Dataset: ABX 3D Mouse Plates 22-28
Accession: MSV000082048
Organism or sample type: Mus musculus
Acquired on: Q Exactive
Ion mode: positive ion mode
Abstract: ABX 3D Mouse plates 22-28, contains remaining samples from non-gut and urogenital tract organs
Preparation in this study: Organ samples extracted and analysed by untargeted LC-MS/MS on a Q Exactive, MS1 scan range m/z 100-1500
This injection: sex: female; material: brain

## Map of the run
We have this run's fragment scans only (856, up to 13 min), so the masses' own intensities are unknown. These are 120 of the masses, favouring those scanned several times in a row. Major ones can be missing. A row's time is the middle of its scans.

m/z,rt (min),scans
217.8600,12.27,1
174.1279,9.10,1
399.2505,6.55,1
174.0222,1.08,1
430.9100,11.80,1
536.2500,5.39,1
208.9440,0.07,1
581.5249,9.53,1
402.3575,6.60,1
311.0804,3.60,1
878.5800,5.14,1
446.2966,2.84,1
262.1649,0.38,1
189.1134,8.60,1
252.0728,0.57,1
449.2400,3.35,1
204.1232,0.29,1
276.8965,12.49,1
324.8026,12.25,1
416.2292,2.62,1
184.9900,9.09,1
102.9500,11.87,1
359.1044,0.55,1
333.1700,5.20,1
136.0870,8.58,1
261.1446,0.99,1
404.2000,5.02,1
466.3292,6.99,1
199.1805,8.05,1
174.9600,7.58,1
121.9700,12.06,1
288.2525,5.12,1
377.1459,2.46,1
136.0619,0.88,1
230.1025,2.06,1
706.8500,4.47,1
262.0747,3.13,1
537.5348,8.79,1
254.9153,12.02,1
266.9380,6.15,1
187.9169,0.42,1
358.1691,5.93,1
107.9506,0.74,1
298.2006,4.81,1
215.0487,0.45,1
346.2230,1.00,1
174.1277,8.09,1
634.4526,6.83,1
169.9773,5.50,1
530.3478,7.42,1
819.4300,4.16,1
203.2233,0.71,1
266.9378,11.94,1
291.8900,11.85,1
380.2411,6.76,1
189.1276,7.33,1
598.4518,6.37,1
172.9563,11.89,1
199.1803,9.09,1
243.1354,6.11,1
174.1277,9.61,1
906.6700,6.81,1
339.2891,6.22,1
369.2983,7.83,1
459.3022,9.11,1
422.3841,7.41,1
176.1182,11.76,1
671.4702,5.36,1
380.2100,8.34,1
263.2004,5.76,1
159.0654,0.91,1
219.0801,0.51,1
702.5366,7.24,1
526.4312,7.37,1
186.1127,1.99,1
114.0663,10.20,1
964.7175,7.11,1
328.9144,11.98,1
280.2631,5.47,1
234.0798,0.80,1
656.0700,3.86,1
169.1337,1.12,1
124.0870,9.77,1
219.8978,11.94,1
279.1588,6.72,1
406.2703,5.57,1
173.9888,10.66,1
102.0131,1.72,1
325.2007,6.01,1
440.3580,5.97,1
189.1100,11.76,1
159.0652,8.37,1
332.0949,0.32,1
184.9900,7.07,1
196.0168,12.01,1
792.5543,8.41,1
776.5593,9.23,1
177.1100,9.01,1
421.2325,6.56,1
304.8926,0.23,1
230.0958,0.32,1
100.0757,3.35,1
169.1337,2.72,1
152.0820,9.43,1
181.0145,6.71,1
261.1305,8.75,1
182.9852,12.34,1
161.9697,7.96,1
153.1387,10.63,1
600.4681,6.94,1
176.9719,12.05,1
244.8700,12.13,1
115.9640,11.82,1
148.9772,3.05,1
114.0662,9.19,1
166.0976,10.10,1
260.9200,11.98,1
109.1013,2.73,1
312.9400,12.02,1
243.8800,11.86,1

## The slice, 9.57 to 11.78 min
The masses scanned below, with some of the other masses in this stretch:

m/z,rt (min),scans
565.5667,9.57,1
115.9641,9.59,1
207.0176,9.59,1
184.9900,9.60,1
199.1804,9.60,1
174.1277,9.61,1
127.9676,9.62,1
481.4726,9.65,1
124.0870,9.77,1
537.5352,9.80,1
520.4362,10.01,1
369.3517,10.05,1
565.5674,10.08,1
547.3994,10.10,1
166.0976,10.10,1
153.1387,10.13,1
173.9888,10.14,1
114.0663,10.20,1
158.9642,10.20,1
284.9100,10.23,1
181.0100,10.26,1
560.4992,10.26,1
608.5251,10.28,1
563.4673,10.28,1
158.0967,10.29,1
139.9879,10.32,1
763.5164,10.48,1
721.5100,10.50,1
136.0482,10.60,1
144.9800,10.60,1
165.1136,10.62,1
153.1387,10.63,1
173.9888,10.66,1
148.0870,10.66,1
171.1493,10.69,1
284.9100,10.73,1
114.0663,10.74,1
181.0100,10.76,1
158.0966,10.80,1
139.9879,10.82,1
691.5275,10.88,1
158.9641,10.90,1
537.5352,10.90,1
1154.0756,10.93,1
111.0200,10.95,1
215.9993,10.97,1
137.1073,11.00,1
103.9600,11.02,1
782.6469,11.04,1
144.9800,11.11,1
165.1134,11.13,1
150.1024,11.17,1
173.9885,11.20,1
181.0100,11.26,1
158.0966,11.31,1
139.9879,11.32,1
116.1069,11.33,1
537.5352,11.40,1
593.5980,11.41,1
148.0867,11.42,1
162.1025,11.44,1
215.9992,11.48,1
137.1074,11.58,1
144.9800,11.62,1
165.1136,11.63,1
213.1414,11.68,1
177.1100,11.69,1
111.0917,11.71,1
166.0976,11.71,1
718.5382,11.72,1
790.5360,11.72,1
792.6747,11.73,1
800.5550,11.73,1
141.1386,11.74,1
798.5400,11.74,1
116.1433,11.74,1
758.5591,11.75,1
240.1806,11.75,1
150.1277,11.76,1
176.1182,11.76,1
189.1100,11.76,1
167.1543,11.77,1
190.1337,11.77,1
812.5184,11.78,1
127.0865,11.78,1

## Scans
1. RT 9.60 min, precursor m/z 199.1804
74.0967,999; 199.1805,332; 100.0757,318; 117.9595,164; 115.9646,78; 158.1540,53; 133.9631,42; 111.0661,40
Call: C11H23N2O+; most likely C11H22N2O as [M+H]+. No structure assigned.
Peak assignments: 74.0967: C4H12N+; 100.0757: C5H10NO+ loss of C6H13N; 158.1540: C9H20NO+ loss of C2H3N; 199.1805: C11H23N2O+ (precursor)
Chance of each structure for C11H22N2O [M+H]+: 19% 3-cyclohexyl-1,1-diethylurea, CCN(CC)C(=O)NC1CCCCC1; 81% none of these

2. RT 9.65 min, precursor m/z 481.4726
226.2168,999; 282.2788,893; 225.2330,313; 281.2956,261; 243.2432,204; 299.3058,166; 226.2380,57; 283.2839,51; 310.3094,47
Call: C30H61N2O2+; most likely C30H60N2O2 as [M+H]+. No structure assigned.
Peak assignments: 225.2330: C14H29N2+; 226.2168: C14H28NO+; 243.2432: C14H31N2O+; 281.2956: C18H37N2+; 282.2788: C18H36NO+; 299.3058: C18H39N2O+; 310.3094: C20H40NO+
Chance of each structure for C30H60N2O2 [M+H]+: 18% CCCCCCCCCCCCCCCC(=O)NCCNC(=O)CCCCCCCCCCC (in silico); 82% none of these

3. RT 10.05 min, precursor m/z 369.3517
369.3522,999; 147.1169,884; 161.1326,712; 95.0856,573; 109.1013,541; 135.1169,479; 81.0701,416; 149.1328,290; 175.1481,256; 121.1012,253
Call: The ion is C27H45+. Likely class: Steroids and steroid derivatives.
Peak assignments: 81.0701: C6H9+; 95.0856: C7H11+; 109.1013: C8H13+; 121.1012: C9H13+; 135.1169: C10H15+; 147.1169: C11H15+; 149.1328: C11H17+; 161.1326: C12H17+; 175.1481: C13H19+; 369.3522: C27H45+ (precursor)

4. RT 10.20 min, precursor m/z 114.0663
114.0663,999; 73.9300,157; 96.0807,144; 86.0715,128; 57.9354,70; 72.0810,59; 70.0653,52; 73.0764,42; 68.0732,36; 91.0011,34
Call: C4H8N3O+; most likely C4H7N3O as [M+H]+. No structure assigned.

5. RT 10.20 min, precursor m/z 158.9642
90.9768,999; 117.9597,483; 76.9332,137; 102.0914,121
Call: Reads as salt cluster ion.

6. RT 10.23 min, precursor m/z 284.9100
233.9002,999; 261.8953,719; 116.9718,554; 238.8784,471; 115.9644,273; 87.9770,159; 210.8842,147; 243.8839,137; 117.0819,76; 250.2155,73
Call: Reads as inorganic or metal-containing ion.

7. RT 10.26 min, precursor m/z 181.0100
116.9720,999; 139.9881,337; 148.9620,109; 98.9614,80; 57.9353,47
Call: Reads as inorganic or metal-containing ion.

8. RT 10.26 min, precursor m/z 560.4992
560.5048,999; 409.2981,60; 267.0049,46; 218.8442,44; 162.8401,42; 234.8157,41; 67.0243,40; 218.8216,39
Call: Best ion formula, uncertain: C34H67NNaO3+. This ion alone may not settle the call.

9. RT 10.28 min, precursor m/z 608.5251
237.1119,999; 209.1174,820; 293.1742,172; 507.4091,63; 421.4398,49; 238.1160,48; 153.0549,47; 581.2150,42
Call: Best ion formula, uncertain: C37H70NO5+.
Peak assignments: 153.0549: C8H9O3+; 209.1174: C12H17O3+; 237.1119: C13H17O4+; 293.1742: C17H25O4+; 421.4398: C29H57O+

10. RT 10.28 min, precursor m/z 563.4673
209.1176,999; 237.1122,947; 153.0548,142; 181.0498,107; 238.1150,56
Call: C35H63O5+; most likely C35H62O5 as [M+H]+. No structure assigned.
Peak assignments: 153.0548: C8H9O3+; 181.0498: C9H9O4+; 209.1176: C12H17O3+; 237.1122: C13H17O4+

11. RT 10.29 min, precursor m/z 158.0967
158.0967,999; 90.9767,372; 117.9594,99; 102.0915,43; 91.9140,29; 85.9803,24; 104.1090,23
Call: Reads as inorganic or metal-containing ion. This scan alone may not settle the call.

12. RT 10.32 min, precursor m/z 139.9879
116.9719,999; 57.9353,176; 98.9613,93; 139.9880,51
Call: Reads as inorganic or metal-containing ion. This scan alone may not settle the call.

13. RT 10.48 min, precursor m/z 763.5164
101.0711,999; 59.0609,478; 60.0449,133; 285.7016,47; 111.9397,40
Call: Fragments with one fitting formula: 101.0711 C4H9N2O+, 60.0449 C2H6NO+, 59.0609 C2H7N2+.

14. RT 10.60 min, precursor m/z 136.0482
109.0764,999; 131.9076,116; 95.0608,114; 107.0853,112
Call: The ion is C4H7N3NaO+. This ion alone may not settle the call.

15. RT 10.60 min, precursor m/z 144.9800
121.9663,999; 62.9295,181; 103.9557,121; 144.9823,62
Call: Reads as inorganic or metal-containing ion. This scan alone may not settle the call.

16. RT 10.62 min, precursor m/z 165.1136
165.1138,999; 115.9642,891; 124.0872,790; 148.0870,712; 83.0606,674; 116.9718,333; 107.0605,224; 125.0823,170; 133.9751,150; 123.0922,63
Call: Best ion formula, uncertain: C8H13N4+.
Peak assignments: 83.0606: C4H7N2+ loss of C4H6N2; 107.0605: C6H7N2+ loss of C2H6N2; 123.0922: C7H11N2+ loss of CH2N2; 124.0872: C6H10N3+ loss of C2H3N; 125.0823: C5H9N4+ loss of C3H4; 148.0870: C8H10N3+ loss of NH3; 165.1138: C8H13N4+ (precursor)

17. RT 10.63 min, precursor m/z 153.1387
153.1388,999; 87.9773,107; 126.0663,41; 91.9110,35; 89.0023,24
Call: Best ion formula, uncertain: C9H17N2+. This scan alone may not settle the call.

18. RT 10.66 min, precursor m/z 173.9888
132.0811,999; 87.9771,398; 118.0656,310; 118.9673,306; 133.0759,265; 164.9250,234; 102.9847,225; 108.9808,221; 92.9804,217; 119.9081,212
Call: Not annotated.

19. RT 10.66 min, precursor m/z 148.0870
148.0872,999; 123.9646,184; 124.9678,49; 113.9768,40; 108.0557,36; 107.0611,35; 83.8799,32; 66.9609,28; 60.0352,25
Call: The ion is C8H10N3+. This scan alone may not settle the call.

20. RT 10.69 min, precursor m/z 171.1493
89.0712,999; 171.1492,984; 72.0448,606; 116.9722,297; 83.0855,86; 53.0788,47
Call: C9H19N2O+; most likely C9H18N2O as [M+H]+. No structure assigned.
Peak assignments: 72.0448: C3H6NO+ loss of C6H13N; 83.0855: C6H11+ loss of C3H8N2O; 89.0712: C3H9N2O+ loss of C6H10; 171.1492: C9H19N2O+ (precursor)
Chance of each structure for C9H18N2O [M+H]+: 35% 3-Cyclohexyl-1,1-dimethylurea, CN(C)C(=O)NC1CCCCC1; 65% none of these

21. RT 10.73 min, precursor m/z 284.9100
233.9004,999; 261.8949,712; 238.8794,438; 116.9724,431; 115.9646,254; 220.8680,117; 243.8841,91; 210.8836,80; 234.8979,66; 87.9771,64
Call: Reads as inorganic or metal-containing ion.

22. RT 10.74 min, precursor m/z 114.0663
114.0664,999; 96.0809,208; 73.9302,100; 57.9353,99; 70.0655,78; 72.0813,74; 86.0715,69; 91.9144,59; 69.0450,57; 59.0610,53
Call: C4H8N3O+; most likely C4H7N3O as [M+H]+. No structure assigned.

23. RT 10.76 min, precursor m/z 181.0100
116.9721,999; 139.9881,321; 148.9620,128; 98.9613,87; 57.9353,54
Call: Reads as inorganic or metal-containing ion.

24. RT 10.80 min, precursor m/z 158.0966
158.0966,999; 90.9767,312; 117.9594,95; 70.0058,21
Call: Reads as inorganic or metal-containing ion. This scan alone may not settle the call.

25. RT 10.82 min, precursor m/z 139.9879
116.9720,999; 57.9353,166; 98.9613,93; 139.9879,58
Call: Reads as inorganic or metal-containing ion.

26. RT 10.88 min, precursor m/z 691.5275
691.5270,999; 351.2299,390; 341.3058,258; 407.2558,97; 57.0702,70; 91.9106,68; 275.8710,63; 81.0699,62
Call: Best ion formula, uncertain: C43H72NaO5+.
Peak assignments: 57.0702: C4H9+; 81.0699: C6H9+; 341.3058: C21H41O3+; 351.2299: C22H32NaO2+; 407.2558: C25H36NaO3+; 691.5270: C43H72NaO5+ (precursor)

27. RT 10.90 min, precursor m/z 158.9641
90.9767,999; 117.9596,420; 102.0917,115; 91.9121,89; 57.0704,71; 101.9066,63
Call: Reads as salt cluster ion.

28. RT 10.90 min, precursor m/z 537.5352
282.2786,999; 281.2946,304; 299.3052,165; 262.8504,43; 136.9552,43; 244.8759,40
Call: [M+H]+ of C34H68N2O2; probably N-[2-(hexadecanoylamino)ethyl]hexadecanamide, CCCCCCCCCCCCCCCC(=O)NCCNC(=O)CCCCCCCCCCCCCCC or a near isomer.
Peak assignments: 281.2946: C18H37N2+; 282.2786: C18H36NO+; 299.3052: C18H39N2O+

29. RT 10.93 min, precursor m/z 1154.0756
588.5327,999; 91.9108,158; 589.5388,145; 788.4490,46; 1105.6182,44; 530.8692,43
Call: Best ion formula, uncertain: C72H142N2NaO6+. This ion alone may not settle the call. Much of the strong signal is not assigned to this ion.

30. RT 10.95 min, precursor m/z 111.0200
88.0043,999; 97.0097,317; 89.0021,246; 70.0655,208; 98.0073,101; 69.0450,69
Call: No confident match or formula.

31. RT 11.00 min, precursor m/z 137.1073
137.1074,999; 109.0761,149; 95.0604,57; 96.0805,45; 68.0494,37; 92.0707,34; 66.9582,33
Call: The ion is C8H13N2+.
Peak assignments: 68.0494: C4H6N+ loss of C4H7N; 95.0604: C5H7N2+ loss of C3H6; 96.0805: C6H10N+ loss of C2H3N; 109.0761: C6H9N2+ loss of C2H4; 137.1074: C8H13N2+ (precursor)

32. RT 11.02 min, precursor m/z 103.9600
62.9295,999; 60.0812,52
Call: Reads as inorganic or metal-containing ion. This scan alone may not settle the call.

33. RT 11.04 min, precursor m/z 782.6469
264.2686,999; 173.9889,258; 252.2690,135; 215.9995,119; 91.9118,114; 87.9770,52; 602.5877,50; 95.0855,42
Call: hexosylceramide; HexCer 18:1;O2/22:1; C46H87NO8; [M+H]+. Double-bond positions are not determined.
Peak assignments: 95.0855: C7H11+; 252.2690: C17H34N+; 264.2686: C18H34N+; 602.5877: C40H76NO2+

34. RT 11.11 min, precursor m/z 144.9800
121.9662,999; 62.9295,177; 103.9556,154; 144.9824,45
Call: Reads as inorganic or metal-containing ion. This scan alone may not settle the call.

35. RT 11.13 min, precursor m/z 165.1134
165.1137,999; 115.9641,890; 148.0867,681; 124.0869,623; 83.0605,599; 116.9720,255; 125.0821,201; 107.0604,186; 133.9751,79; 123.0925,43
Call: Best ion formula, uncertain: C8H13N4+.
Peak assignments: 83.0605: C4H7N2+ loss of C4H6N2; 107.0604: C6H7N2+ loss of C2H6N2; 123.0925: C7H11N2+ loss of CH2N2; 124.0869: C6H10N3+ loss of C2H3N; 125.0821: C5H9N4+ loss of C3H4; 148.0867: C8H10N3+ loss of NH3; 165.1137: C8H13N4+ (precursor)

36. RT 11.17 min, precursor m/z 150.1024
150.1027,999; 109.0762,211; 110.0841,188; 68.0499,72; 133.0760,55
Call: The ion is C8H12N3+.
Peak assignments: 68.0499: C4H6N+ loss of C4H6N2; 109.0762: C6H9N2+ loss of C2H3N; 133.0760: C8H9N2+ loss of NH3; 150.1027: C8H12N3+ (precursor)

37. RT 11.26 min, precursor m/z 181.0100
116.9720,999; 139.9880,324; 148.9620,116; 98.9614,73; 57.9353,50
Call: Reads as inorganic or metal-containing ion.

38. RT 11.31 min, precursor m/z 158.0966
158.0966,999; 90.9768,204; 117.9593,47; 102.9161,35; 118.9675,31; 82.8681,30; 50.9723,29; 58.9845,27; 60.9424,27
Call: Reads as inorganic or metal-containing ion. This scan alone may not settle the call.

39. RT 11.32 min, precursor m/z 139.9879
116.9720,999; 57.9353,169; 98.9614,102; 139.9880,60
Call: Reads as inorganic or metal-containing ion.

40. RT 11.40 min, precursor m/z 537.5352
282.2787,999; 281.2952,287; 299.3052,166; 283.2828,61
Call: [M+H]+ of C34H68N2O2; a weak lead is N-[2-(hexadecanoylamino)ethyl]hexadecanamide, CCCCCCCCCCCCCCCC(=O)NCCNC(=O)CCCCCCCCCCCCCCC or something close to it.
Peak assignments: 281.2952: C18H37N2+; 282.2787: C18H36NO+; 299.3052: C18H39N2O+

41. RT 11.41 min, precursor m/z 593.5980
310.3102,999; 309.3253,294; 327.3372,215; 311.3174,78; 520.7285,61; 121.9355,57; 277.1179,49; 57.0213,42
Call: [M+H]+ of C38H76N2O2; probably CCCCCCCCCCCCCCCCCC(=O)NCCNC(=O)CCCCCCCCCCCCCCCCC or a near isomer.
Peak assignments: 309.3253: C20H41N2+; 310.3102: C20H40NO+; 327.3372: C20H43N2O+

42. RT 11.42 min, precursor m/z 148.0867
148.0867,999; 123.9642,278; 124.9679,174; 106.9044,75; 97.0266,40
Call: The ion is C8H10N3+. This scan alone may not settle the call.

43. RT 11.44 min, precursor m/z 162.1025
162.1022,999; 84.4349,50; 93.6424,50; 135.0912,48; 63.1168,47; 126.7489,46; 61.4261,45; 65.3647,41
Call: The ion is C9H12N3+. This scan alone may not settle the call.

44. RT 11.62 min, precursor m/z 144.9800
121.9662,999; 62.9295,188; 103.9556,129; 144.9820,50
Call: Reads as inorganic or metal-containing ion. This scan alone may not settle the call.

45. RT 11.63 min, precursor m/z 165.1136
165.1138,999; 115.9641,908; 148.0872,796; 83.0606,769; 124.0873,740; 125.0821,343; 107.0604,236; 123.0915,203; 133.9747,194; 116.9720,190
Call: The ion is C8H13N4+.
Peak assignments: 83.0606: C4H7N2+ loss of C4H6N2; 107.0604: C6H7N2+ loss of C2H6N2; 123.0915: C7H11N2+ loss of CH2N2; 124.0873: C6H10N3+ loss of C2H3N; 125.0821: C5H9N4+ loss of C3H4; 148.0872: C8H10N3+ loss of NH3; 165.1138: C8H13N4+ (precursor)

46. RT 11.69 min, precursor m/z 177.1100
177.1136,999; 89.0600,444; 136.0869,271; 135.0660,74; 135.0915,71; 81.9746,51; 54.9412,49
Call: The ion at 89.0600 would be the monomer if this is a proton-bound dimer.

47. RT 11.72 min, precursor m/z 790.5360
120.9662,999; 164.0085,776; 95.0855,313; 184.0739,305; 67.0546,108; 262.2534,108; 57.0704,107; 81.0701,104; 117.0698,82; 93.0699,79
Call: Best ion formula, uncertain: C43H78NNaO8P+.
Peak assignments: 57.0704: C4H9+; 67.0546: C5H7+; 81.0701: C6H9+; 93.0699: C7H9+; 95.0855: C7H11+; 117.0698: C9H9+; 164.0085: C2H8NNaO4P+; 262.2534: C18H32N+

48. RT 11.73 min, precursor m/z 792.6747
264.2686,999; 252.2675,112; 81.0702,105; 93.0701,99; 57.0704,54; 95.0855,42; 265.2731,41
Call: Likely the lipid HexCer 42:2;O2 (C48H91NO8, [M+H-H2O]+).
Peak assignments: 57.0704: C4H9+; 81.0702: C6H9+; 93.0701: C7H9+; 95.0855: C7H11+; 264.2686: C18H34N+

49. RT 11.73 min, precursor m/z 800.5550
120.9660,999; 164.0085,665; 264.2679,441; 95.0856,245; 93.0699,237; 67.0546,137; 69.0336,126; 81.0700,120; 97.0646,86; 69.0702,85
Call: Best ion formula, uncertain: C45H80NNaO7P+. This ion alone may not settle the call.
Peak assignments: 67.0546: C5H7+; 69.0336: C4H5O+; 69.0702: C5H9+; 81.0700: C6H9+; 93.0699: C7H9+; 95.0856: C7H11+; 97.0646: C6H9O+; 164.0085: C2H8NNaO4P+; 264.2679: C18H34N+

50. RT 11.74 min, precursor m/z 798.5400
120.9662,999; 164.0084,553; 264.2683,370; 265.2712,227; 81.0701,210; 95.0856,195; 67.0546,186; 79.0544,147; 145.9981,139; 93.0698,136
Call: Best ion formula, uncertain: C45H78NNaO7P+. Likely class: Glycerophospholipids. This ion alone may not settle the call.
Peak assignments: 67.0546: C5H7+; 79.0544: C6H7+; 81.0701: C6H9+; 93.0698: C7H9+; 95.0856: C7H11+; 145.9981: C2H6NNaO3P+; 164.0084: C2H8NNaO4P+; 264.2683: C18H34N+

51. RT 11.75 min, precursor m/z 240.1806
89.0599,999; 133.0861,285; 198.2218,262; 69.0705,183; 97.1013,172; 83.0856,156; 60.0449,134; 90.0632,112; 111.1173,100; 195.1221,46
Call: [M+NH4]+ of C10H22O5; best candidate, uncertain: 3,6,9,12-Tetraoxatetradecan-1-ol, CCOCCOCCOCCOCCO.
Peak assignments: 69.0705: C5H9+; 83.0856: C6H11+; 89.0599: C4H9O2+; 97.1013: C7H13+; 111.1173: C8H15+; 195.1221: C8H19O5+ loss of C2H7N
Chance of each structure for C10H22O5 [M+NH4]+: 54% 3,6,9,12-Tetraoxatetradecan-1-ol, CCOCCOCCOCCOCCO; 46% none of these

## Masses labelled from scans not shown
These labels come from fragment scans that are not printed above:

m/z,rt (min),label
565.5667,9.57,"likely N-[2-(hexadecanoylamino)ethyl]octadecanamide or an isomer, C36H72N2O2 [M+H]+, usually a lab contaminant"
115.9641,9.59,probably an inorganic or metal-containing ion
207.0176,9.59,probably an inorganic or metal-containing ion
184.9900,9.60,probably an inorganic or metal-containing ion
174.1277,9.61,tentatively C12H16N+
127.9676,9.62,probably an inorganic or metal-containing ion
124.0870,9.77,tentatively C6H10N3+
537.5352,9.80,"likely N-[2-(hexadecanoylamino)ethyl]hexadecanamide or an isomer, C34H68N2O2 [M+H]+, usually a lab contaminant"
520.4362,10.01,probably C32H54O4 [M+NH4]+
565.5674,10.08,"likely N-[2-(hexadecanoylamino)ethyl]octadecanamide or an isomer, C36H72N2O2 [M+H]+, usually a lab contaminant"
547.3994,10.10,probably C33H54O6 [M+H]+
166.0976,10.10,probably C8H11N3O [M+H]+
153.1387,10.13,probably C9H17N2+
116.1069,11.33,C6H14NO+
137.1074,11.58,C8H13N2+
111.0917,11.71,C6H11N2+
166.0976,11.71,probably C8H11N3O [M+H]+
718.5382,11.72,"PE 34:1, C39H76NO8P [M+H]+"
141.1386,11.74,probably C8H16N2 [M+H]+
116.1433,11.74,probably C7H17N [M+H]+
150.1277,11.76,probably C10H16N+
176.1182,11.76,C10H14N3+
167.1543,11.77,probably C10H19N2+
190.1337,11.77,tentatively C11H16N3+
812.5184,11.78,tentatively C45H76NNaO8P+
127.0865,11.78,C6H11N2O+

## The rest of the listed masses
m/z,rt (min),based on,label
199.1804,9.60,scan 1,probably C11H22N2O [M+H]+
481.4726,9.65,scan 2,probably C30H60N2O2 [M+H]+
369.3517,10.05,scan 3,C27H45+
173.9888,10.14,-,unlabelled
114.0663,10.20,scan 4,probably C4H7N3O [M+H]+
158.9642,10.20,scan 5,probably a salt cluster ion
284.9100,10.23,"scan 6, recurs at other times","probably an inorganic or metal-containing ion (perhaps background, or a peak's tail)"
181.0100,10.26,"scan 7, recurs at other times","probably an inorganic or metal-containing ion (perhaps background, or a peak's tail)"
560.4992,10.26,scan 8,tentatively C34H67NNaO3+
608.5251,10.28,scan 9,tentatively C37H70NO5+
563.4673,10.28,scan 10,probably C35H62O5 [M+H]+
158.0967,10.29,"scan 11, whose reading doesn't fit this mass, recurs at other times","unlabelled (perhaps background, or a peak's tail)"
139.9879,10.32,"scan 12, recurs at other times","probably an inorganic or metal-containing ion (perhaps background, or a peak's tail)"
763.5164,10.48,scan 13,unlabelled
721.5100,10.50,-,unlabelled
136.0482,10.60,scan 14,probably C4H7N3NaO+
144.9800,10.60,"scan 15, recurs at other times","probably an inorganic or metal-containing ion (perhaps background, or a peak's tail)"
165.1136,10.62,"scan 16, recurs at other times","tentatively C8H13N4+ (perhaps background, or a peak's tail)"
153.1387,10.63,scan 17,tentatively C9H17N2+
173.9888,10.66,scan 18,unlabelled
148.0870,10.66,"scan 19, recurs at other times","probably C8H10N3+ (perhaps background, or a peak's tail)"
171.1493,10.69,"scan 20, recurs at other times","probably C9H18N2O [M+H]+ (perhaps background, or a peak's tail)"
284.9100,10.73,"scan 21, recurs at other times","probably an inorganic or metal-containing ion (perhaps background, or a peak's tail)"
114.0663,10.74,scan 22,probably C4H7N3O [M+H]+
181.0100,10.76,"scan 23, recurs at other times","probably an inorganic or metal-containing ion (perhaps background, or a peak's tail)"
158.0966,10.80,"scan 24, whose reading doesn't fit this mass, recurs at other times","unlabelled (perhaps background, or a peak's tail)"
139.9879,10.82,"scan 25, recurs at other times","probably an inorganic or metal-containing ion (perhaps background, or a peak's tail)"
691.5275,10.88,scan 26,tentatively C43H72NaO5+
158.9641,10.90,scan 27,probably a salt cluster ion
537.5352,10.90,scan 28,"likely N-[2-(hexadecanoylamino)ethyl]hexadecanamide or an isomer, C34H68N2O2 [M+H]+, usually a lab contaminant"
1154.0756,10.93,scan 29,tentatively C72H142N2NaO6+ (the spectrum may be mixed)
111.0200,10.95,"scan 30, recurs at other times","unlabelled (perhaps background, or a peak's tail)"
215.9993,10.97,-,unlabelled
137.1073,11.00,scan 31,C8H13N2+
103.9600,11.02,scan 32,probably an inorganic or metal-containing ion
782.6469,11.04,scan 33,"HexCer 18:1;O2/22:1, C46H87NO8 [M+H]+"
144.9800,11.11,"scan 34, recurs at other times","probably an inorganic or metal-containing ion (perhaps background, or a peak's tail)"
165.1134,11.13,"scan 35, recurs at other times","tentatively C8H13N4+ (perhaps background, or a peak's tail)"
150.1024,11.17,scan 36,C8H12N3+
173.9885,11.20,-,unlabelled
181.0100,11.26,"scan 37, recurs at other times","probably an inorganic or metal-containing ion (perhaps background, or a peak's tail)"
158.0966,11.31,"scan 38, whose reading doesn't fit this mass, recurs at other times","unlabelled (perhaps background, or a peak's tail)"
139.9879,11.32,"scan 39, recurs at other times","probably an inorganic or metal-containing ion (perhaps background, or a peak's tail)"
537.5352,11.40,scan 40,"tentatively N-[2-(hexadecanoylamino)ethyl]hexadecanamide or an isomer, C34H68N2O2 [M+H]+, usually a lab contaminant"
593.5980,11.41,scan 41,"likely CCCCCCCCCCCCCCCCCC(=O)NCCNC(=O)CCCCCCCCCCCCCCCCC or an isomer, C38H76N2O2 [M+H]+, usually a lab contaminant"
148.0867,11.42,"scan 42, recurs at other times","probably C8H10N3+ (perhaps background, or a peak's tail)"
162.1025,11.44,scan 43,probably C9H12N3+
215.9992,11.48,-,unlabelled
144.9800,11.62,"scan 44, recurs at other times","probably an inorganic or metal-containing ion (perhaps background, or a peak's tail)"
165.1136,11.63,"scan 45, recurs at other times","C8H13N4+ (perhaps background, or a peak's tail)"
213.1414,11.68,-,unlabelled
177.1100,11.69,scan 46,unlabelled
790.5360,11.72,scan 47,tentatively C43H78NNaO8P+
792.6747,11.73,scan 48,"likely HexCer 42:2;O2, C48H91NO8 [M+H-H2O]+"
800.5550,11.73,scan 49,tentatively C45H80NNaO7P+
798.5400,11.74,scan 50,tentatively C45H78NNaO7P+
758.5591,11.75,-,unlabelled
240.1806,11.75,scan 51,"tentatively 3,6,9,12-Tetraoxatetradecan-1-ol, C10H22O5 [M+NH4]+, usually a lab contaminant"
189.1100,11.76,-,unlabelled